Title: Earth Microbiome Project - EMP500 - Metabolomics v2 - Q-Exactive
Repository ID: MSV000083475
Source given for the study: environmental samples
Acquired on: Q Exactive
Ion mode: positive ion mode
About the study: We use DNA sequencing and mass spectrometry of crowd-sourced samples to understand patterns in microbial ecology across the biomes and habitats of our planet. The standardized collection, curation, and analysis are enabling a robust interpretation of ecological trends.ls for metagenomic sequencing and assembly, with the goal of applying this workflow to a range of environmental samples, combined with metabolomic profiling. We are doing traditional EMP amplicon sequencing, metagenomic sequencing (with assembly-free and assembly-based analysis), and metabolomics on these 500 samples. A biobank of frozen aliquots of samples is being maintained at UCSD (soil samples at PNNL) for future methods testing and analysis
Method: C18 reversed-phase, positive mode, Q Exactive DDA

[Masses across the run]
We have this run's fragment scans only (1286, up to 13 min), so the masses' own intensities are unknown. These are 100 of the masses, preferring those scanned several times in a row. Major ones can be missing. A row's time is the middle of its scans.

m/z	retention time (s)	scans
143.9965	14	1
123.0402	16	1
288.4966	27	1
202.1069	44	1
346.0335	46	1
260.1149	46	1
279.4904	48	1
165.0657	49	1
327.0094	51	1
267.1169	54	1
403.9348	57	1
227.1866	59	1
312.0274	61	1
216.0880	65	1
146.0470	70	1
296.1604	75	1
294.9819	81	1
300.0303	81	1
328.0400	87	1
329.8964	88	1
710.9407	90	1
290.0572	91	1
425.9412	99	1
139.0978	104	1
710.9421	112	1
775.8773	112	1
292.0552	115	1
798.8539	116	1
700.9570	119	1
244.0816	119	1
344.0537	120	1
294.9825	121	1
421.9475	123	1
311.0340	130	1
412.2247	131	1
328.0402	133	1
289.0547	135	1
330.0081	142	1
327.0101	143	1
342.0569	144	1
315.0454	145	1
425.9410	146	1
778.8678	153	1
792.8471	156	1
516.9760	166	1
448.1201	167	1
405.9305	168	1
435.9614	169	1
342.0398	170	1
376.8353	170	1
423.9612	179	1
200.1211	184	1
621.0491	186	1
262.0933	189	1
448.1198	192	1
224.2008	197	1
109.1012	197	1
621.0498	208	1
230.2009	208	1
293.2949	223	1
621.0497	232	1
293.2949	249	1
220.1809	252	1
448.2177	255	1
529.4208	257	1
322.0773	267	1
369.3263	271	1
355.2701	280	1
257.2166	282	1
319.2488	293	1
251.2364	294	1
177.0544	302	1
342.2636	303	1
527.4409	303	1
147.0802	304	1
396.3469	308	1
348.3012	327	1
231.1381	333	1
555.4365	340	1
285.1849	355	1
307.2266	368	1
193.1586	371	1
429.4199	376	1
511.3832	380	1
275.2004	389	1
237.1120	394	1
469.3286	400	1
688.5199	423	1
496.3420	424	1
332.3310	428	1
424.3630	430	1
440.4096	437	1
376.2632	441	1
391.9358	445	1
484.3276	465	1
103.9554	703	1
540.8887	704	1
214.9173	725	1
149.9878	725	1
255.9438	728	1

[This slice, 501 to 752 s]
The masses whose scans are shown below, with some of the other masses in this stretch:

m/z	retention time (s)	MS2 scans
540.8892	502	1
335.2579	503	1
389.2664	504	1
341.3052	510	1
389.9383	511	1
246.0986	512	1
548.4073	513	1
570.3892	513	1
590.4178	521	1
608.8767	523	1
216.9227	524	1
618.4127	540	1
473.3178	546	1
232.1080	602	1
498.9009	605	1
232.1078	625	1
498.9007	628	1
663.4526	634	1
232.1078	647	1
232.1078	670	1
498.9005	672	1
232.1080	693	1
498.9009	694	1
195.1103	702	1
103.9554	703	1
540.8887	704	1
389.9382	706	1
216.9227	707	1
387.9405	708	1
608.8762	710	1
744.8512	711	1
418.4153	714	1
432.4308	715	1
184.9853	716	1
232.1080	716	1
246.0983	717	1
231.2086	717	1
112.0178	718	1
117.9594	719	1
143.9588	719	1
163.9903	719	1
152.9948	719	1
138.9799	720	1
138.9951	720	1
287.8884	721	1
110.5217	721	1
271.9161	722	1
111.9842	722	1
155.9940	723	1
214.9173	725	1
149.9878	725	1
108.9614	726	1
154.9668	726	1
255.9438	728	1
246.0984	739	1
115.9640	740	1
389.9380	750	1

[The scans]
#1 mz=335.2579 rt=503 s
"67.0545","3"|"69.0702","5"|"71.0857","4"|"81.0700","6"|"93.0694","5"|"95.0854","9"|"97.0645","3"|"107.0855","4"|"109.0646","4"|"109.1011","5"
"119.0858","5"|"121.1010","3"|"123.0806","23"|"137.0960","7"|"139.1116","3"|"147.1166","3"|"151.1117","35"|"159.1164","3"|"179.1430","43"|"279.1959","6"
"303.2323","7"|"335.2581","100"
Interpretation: Composition C21H35O3+; not identified further. Confidence 1.00.
Peak formulas, by exact mass: 335.2581 C21H35O3+ precursor | 303.2323 C20H31O2+ loss of CH4O | 279.1959 C17H27O3+ loss of C4H8 | 179.1430 C12H19O+ | 159.1164 C12H15+ | 151.1117 C10H15O+ | 147.1166 C11H15+ | 139.1116 C9H15O+ | 137.0960 C9H13O+ | 123.0806 C8H11O+ | 121.1010 C9H13+ | 119.0858 C9H11+ | 109.1011 C8H13+ | 109.0646 C7H9O+ | 107.0855 C8H11+ | 97.0645 C6H9O+ | 95.0854 C7H11+ | 93.0694 C7H9+ | 81.0700 C6H9+ | 71.0857 C5H11+ | 69.0702 C5H9+ | 67.0545 C5H7+

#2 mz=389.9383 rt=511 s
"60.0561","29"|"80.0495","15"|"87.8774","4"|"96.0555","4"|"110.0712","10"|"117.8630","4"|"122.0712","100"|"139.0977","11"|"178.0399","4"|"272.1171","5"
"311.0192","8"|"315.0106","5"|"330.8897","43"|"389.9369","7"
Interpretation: Small ions: 139.0977 C6H11N4+, 122.0712 C6H8N3+, 110.0712 C5H8N3+, 80.0495 C5H6N+.

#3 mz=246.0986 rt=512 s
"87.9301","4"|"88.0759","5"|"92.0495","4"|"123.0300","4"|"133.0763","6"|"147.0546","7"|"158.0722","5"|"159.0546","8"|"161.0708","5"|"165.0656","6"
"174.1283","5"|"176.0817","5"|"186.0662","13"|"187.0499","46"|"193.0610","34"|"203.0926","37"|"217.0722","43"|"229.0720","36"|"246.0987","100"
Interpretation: [M+H]+ of C11H11N5O2; a weak lead is N=C1NC(=O)C(=C2CCNC(=O)c3[nH]ccc32)N1 or something close to it. Confidence 0.51.
Peak formulas, by exact mass: 246.0987 C11H12N5O2+ precursor | 229.0720 C11H9N4O2+ loss of NH3 | 217.0722 C10H9N4O2+ loss of CH3N | 203.0926 C10H11N4O+ loss of HNCO | 187.0499 C10H7N2O2+ loss of CH5N3 | 186.0662 C10H8N3O+ loss of CH4N2O | 176.0817 C9H10N3O+ loss of C2H2N2O | 165.0656 C8H9N2O2+ loss of C3H3N3 | 161.0708 C9H9N2O+ loss of C2H3N3O | 159.0546 C9H7N2O+ loss of C2H5N3O | 147.0546 C8H7N2O+ loss of C3H5N3O | 133.0763 C8H9N2+ | 123.0300 C4H3N4O+ | 92.0495 C6H6N+
Ranked candidates for C11H11N5O2 [M+H]+: N=C1NC(=O)C(=C2CCNC(=O)c3[nH]ccc32)N1, p=0.35 | NC1=NC(=C2CNC(=O)c3[nH]ccc3C2)C(=O)N1, p=0.06 | none of these, p=0.59

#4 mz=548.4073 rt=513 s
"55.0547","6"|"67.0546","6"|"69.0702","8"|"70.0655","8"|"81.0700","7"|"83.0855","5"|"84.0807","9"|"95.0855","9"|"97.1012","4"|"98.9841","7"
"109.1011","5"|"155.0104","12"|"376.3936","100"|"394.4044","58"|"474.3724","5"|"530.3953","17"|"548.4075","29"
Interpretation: Lipid LPE O-24:2 (C29H58NO6P, [M+H]+); chains and positions are not fixed. Confidence 0.92.
Peak formulas, by exact mass: 548.4075 C29H59NO6P+ precursor | 530.3953 C29H57NO5P+ loss of H2O | 394.4044 C26H52NO+ | 376.3936 C26H50N+ | 155.0104 C3H8O5P+ | 109.1011 C8H13+ | 98.9841 H4O4P+ | 97.1012 C7H13+ | 95.0855 C7H11+ | 84.0807 C5H10N+ | 83.0855 C6H11+ | 81.0700 C6H9+ | 70.0655 C4H8N+ | 69.0702 C5H9+ | 67.0546 C5H7+ | 55.0547 C4H7+

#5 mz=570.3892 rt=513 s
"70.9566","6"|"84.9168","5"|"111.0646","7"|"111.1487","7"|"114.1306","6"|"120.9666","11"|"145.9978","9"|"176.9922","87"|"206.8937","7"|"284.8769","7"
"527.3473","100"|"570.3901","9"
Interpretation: Appears at about the same time as scan 4, and together they fit one molecule, C29H58NO6P, as [M+H]+ there and [M+Na]+ here. Tentatively the lipid LPE O-24:2 (C29H58NO6P, [M+Na]+). Confidence 0.67.
Peak formulas, by exact mass: 570.3901 C29H58NNaO6P+ precursor | 527.3473 C27H53NaO6P+ loss of C2H5N | 176.9922 C3H7NaO5P+ | 145.9978 C2H6NNaO3P+

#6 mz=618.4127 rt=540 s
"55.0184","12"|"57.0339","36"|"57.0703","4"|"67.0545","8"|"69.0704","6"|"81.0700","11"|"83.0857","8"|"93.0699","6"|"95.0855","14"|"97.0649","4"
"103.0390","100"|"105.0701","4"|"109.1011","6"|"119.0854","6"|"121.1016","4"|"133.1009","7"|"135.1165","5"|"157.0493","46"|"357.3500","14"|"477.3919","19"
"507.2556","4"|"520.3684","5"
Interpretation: Small ions: 157.0493 C7H9O4+, 135.1165 C10H15+, 133.1009 C10H13+, 119.0854 C9H11+, 109.1011 C8H13+, 103.0390 C4H7O3+, 95.0855 C7H11+, 93.0699 C7H9+, 83.0857 C6H11+, 81.0700 C6H9+, 67.0545 C5H7+, 57.0339 C3H5O+. Ranked ion formulas (unconfirmed): C32H61NO8P+, score 0.47.

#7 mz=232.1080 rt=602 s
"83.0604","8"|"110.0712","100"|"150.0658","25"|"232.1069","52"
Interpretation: Composition C12H14N3O2+; not identified further. Confidence 0.99.
Peak formulas, by exact mass: 232.1069 C12H14N3O2+ precursor | 150.0658 C7H8N3O+ loss of C5H6O | 110.0712 C5H8N3+ | 83.0604 C4H7N2+

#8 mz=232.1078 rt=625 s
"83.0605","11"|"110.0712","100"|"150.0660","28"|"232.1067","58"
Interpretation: Composition C12H14N3O2+; not identified further. Confidence 0.99.
Peak formulas, by exact mass: 232.1067 C12H14N3O2+ precursor | 150.0660 C7H8N3O+ loss of C5H6O | 110.0712 C5H8N3+ | 83.0605 C4H7N2+

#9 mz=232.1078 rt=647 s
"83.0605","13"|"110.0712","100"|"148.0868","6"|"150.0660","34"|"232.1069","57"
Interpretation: Composition C12H14N3O2+; not identified further. Confidence 0.99.
Peak formulas, by exact mass: 232.1069 C12H14N3O2+ precursor | 150.0660 C7H8N3O+ loss of C5H6O | 148.0868 C8H10N3+ loss of C4H4O2 | 110.0712 C5H8N3+ | 83.0605 C4H7N2+

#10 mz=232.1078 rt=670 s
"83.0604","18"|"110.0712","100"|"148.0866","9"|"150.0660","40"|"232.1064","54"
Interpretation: Composition C12H14N3O2+; not identified further. Confidence 0.99.
Peak formulas, by exact mass: 232.1064 C12H14N3O2+ precursor | 150.0660 C7H8N3O+ loss of C5H6O | 148.0866 C8H10N3+ loss of C4H4O2 | 110.0712 C5H8N3+ | 83.0604 C4H7N2+

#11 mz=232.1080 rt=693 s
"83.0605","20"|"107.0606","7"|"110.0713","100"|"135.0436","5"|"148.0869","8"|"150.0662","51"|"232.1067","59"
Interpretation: Composition C12H14N3O2+; not identified further. Confidence 0.99.
Peak formulas, by exact mass: 232.1067 C12H14N3O2+ precursor | 150.0662 C7H8N3O+ loss of C5H6O | 148.0869 C8H10N3+ loss of C4H4O2 | 135.0436 C8H7O2+ loss of C4H7N3 | 110.0713 C5H8N3+ | 107.0606 C6H7N2+ | 83.0605 C4H7N2+

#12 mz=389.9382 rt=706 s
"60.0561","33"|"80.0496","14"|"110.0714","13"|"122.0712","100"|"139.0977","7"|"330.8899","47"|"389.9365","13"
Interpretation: Small ions: 139.0977 C6H11N4+, 122.0712 C6H8N3+, 110.0714 C5H8N3+, 80.0496 C5H6N+.

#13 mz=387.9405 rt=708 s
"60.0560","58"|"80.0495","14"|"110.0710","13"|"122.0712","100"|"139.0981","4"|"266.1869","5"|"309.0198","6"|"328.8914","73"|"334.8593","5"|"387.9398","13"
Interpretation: C11H12Br2N5O+; most likely C11H11Br2N5O as [M+H]+. No structure assigned. Confidence 0.98. Class: Carboxylic acids and derivatives.
Peak formulas, by exact mass: 387.9398 C11H12Br2N5O+ precursor | 328.8914 C10H7Br2N2O+ loss of CH5N3 | 139.0981 C6H11N4+ | 122.0712 C6H8N3+ | 110.0710 C5H8N3+ | 80.0495 C5H6N+
Ranked candidates for C11H11Br2N5O [M+H]+: NC1=NC2C(=CCCNC(=O)c3cc(Br)c(Br)n32)N1, p=0.22 | Dibromophakellin - CASMI2016 Category 1 - Challenge 6, NC1=NC2n3c(cc(Br)c3Br)C(=O)N3CCCC23N1, p=0.21 | Oroidin - CASMI2016 Category 1 - Challenge 7, Nc1nc(C=CCNC(=O)c2cc(Br)c(Br)[nH]2)c[nH]1, p=0.06 | none of these, p=0.51

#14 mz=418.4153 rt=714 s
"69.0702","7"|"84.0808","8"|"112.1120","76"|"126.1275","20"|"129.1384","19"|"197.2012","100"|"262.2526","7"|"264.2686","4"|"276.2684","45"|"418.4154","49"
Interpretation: C27H52N3+; most likely C27H51N3 as [M+H]+. No structure assigned. Confidence 0.96.
Peak formulas, by exact mass: 418.4154 C27H52N3+ precursor | 276.2684 C19H34N+ | 264.2686 C18H34N+ | 262.2526 C18H32N+ | 197.2012 C12H25N2+ | 129.1384 C7H17N2+ | 126.1275 C8H16N+ | 112.1120 C7H14N+ | 84.0808 C5H10N+ | 69.0702 C5H9+

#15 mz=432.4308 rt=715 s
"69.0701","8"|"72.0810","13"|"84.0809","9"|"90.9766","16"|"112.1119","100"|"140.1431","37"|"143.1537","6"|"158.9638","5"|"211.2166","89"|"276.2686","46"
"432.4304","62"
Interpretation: C28H54N3+; most likely C28H53N3 as [M+H]+. No structure assigned. Confidence 0.91.
Peak formulas, by exact mass: 432.4304 C28H54N3+ precursor | 276.2686 C19H34N+ | 211.2166 C13H27N2+ | 143.1537 C8H19N2+ | 140.1431 C9H18N+ | 112.1119 C7H14N+ | 84.0809 C5H10N+ | 72.0810 C4H10N+ | 69.0701 C5H9+

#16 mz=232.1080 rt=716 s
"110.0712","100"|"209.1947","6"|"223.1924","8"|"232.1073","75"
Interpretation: C12H14N3O2+; most likely C12H13N3O2 as [M+H]+. No structure assigned. Confidence 0.97. Class: Benzodioxoles.
Peak formulas, by exact mass: 232.1073 C12H14N3O2+ precursor | 110.0712 C5H8N3+
Ranked candidates for C12H13N3O2 [M+H]+: Preclathridine A, Cn1cc(Cc2ccc3c(c2)OCO3)nc1N, p=0.21 | 4-(1,3-benzodioxol-5-ylmethyl)-5-methyl-1H-imidazol-2-amine, Cc1[nH]c(N)nc1Cc1ccc2c(c1)OCO2, p=0.21 | none of these, p=0.58

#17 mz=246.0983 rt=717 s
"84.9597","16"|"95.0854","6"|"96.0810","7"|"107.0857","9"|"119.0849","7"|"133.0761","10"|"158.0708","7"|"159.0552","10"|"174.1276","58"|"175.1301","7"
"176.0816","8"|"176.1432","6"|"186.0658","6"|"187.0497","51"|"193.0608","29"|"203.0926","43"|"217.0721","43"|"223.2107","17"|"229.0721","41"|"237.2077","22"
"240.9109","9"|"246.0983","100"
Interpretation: C11H12N5O2+; most likely C11H11N5O2 as [M+H]+. No structure assigned. Confidence 0.94.
Peak formulas, by exact mass: 246.0983 C11H12N5O2+ precursor | 229.0721 C11H9N4O2+ loss of NH3 | 217.0721 C10H9N4O2+ loss of CH3N | 203.0926 C10H11N4O+ loss of HNCO | 187.0497 C10H7N2O2+ loss of CH5N3 | 186.0658 C10H8N3O+ loss of CH4N2O | 176.0816 C9H10N3O+ loss of C2H2N2O | 159.0552 C9H7N2O+ loss of C2H5N3O | 158.0708 C9H8N3+ loss of C2H4N2O2 | 133.0761 C8H9N2+ | 107.0857 C8H11+
Ranked candidates for C11H11N5O2 [M+H]+: N=C1NC(=O)C(=C2CCNC(=O)c3[nH]ccc32)N1, p=0.22 | NC1=NC(=C2CNC(=O)c3[nH]ccc3C2)C(=O)N1, p=0.04 | none of these, p=0.74

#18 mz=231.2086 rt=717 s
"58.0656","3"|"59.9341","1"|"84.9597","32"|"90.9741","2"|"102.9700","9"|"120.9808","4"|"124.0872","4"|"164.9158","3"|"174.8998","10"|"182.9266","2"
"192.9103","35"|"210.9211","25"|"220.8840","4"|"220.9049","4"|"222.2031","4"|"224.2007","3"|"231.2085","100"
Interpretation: Small ions: 58.0656 C3H8N+.

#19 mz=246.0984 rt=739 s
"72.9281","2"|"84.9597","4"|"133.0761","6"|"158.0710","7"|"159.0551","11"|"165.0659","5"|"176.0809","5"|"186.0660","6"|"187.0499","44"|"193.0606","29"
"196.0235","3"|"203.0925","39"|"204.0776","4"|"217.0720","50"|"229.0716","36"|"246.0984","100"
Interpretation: [M+H]+ of C11H11N5O2; a weak lead is N=C1NC(=O)C(=C2CCNC(=O)c3[nH]ccc32)N1 or something close to it. Confidence 0.51.
Peak formulas, by exact mass: 246.0984 C11H12N5O2+ precursor | 229.0716 C11H9N4O2+ loss of NH3 | 217.0720 C10H9N4O2+ loss of CH3N | 203.0925 C10H11N4O+ loss of HNCO | 187.0499 C10H7N2O2+ loss of CH5N3 | 186.0660 C10H8N3O+ loss of CH4N2O | 176.0809 C9H10N3O+ loss of C2H2N2O | 165.0659 C8H9N2O2+ loss of C3H3N3 | 159.0551 C9H7N2O+ loss of C2H5N3O | 158.0710 C9H8N3+ loss of C2H4N2O2 | 133.0761 C8H9N2+
Ranked candidates for C11H11N5O2 [M+H]+: N=C1NC(=O)C(=C2CCNC(=O)c3[nH]ccc32)N1, p=0.35 | NC1=NC(=C2CNC(=O)c3[nH]ccc3C2)C(=O)N1, p=0.06 | none of these, p=0.59

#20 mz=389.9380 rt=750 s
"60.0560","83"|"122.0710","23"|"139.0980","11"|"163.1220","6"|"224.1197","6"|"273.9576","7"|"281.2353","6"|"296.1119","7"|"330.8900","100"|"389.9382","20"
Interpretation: Small ions: 139.0980 C6H11N4+, 122.0710 C6H8N3+.

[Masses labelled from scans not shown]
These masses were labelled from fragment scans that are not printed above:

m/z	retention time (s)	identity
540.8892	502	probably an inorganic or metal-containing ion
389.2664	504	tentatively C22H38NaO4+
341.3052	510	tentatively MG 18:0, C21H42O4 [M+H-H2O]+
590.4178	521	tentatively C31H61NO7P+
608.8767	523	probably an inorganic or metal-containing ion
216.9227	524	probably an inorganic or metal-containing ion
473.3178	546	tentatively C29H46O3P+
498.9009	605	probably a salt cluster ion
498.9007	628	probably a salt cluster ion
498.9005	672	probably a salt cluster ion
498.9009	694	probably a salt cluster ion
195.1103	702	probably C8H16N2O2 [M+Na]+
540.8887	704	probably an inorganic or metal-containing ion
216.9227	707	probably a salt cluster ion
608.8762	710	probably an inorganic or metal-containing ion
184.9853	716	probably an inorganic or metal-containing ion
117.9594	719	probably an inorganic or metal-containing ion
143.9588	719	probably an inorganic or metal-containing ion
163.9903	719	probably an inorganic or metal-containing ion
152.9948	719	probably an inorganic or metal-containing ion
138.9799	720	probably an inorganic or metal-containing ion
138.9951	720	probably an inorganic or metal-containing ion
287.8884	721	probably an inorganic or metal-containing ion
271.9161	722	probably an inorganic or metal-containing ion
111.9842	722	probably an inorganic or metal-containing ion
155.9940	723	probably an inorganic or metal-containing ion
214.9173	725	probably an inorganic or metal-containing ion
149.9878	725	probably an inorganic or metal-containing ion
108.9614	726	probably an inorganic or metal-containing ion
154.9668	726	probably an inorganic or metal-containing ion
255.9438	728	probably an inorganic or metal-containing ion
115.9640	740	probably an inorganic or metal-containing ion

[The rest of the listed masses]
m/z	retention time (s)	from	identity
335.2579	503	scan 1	C21H35O3+
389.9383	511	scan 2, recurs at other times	unknown (perhaps background, or a peak's tail)
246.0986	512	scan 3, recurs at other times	tentatively N=C1NC(=O)C(=C2CCNC(=O)c3[nH]ccc32)N1 or an isomer, C11H11N5O2 [M+H]+ (perhaps background, or a peak's tail)
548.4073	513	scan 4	LPE O-24:2, C29H58NO6P [M+H]+
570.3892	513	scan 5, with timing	probably [M+Na]+ of the molecule that gives 548.4073 (LPE O-24:2)
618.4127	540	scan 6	unknown
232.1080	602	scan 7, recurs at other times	C12H14N3O2+ (perhaps background, or a peak's tail)
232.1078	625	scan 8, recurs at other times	C12H14N3O2+ (perhaps background, or a peak's tail)
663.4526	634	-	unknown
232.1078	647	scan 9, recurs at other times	C12H14N3O2+ (perhaps background, or a peak's tail)
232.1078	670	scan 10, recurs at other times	C12H14N3O2+ (perhaps background, or a peak's tail)
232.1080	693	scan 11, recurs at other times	C12H14N3O2+ (perhaps background, or a peak's tail)
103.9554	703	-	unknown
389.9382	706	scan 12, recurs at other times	unknown (perhaps background, or a peak's tail)
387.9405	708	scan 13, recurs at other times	probably C11H11Br2N5O [M+H]+ (perhaps background, or a peak's tail)
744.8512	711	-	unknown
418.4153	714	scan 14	probably C27H51N3 [M+H]+
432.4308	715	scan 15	probably C28H53N3 [M+H]+
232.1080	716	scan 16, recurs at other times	probably C12H13N3O2 [M+H]+ (perhaps background, or a peak's tail)
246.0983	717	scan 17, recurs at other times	probably C11H11N5O2 [M+H]+ (perhaps background, or a peak's tail)
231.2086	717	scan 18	unknown
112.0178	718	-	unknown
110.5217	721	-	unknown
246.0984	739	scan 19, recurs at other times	tentatively N=C1NC(=O)C(=C2CCNC(=O)c3[nH]ccc32)N1 or an isomer, C11H11N5O2 [M+H]+ (perhaps background, or a peak's tail)
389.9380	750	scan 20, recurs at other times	unknown (perhaps background, or a peak's tail)

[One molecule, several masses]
- At 513 s, 2 masses probably come from one molecule, LPE O-24:2 (C29H58NO6P): 548.4073 [M+H]+ and 570.3892 [M+Na]+.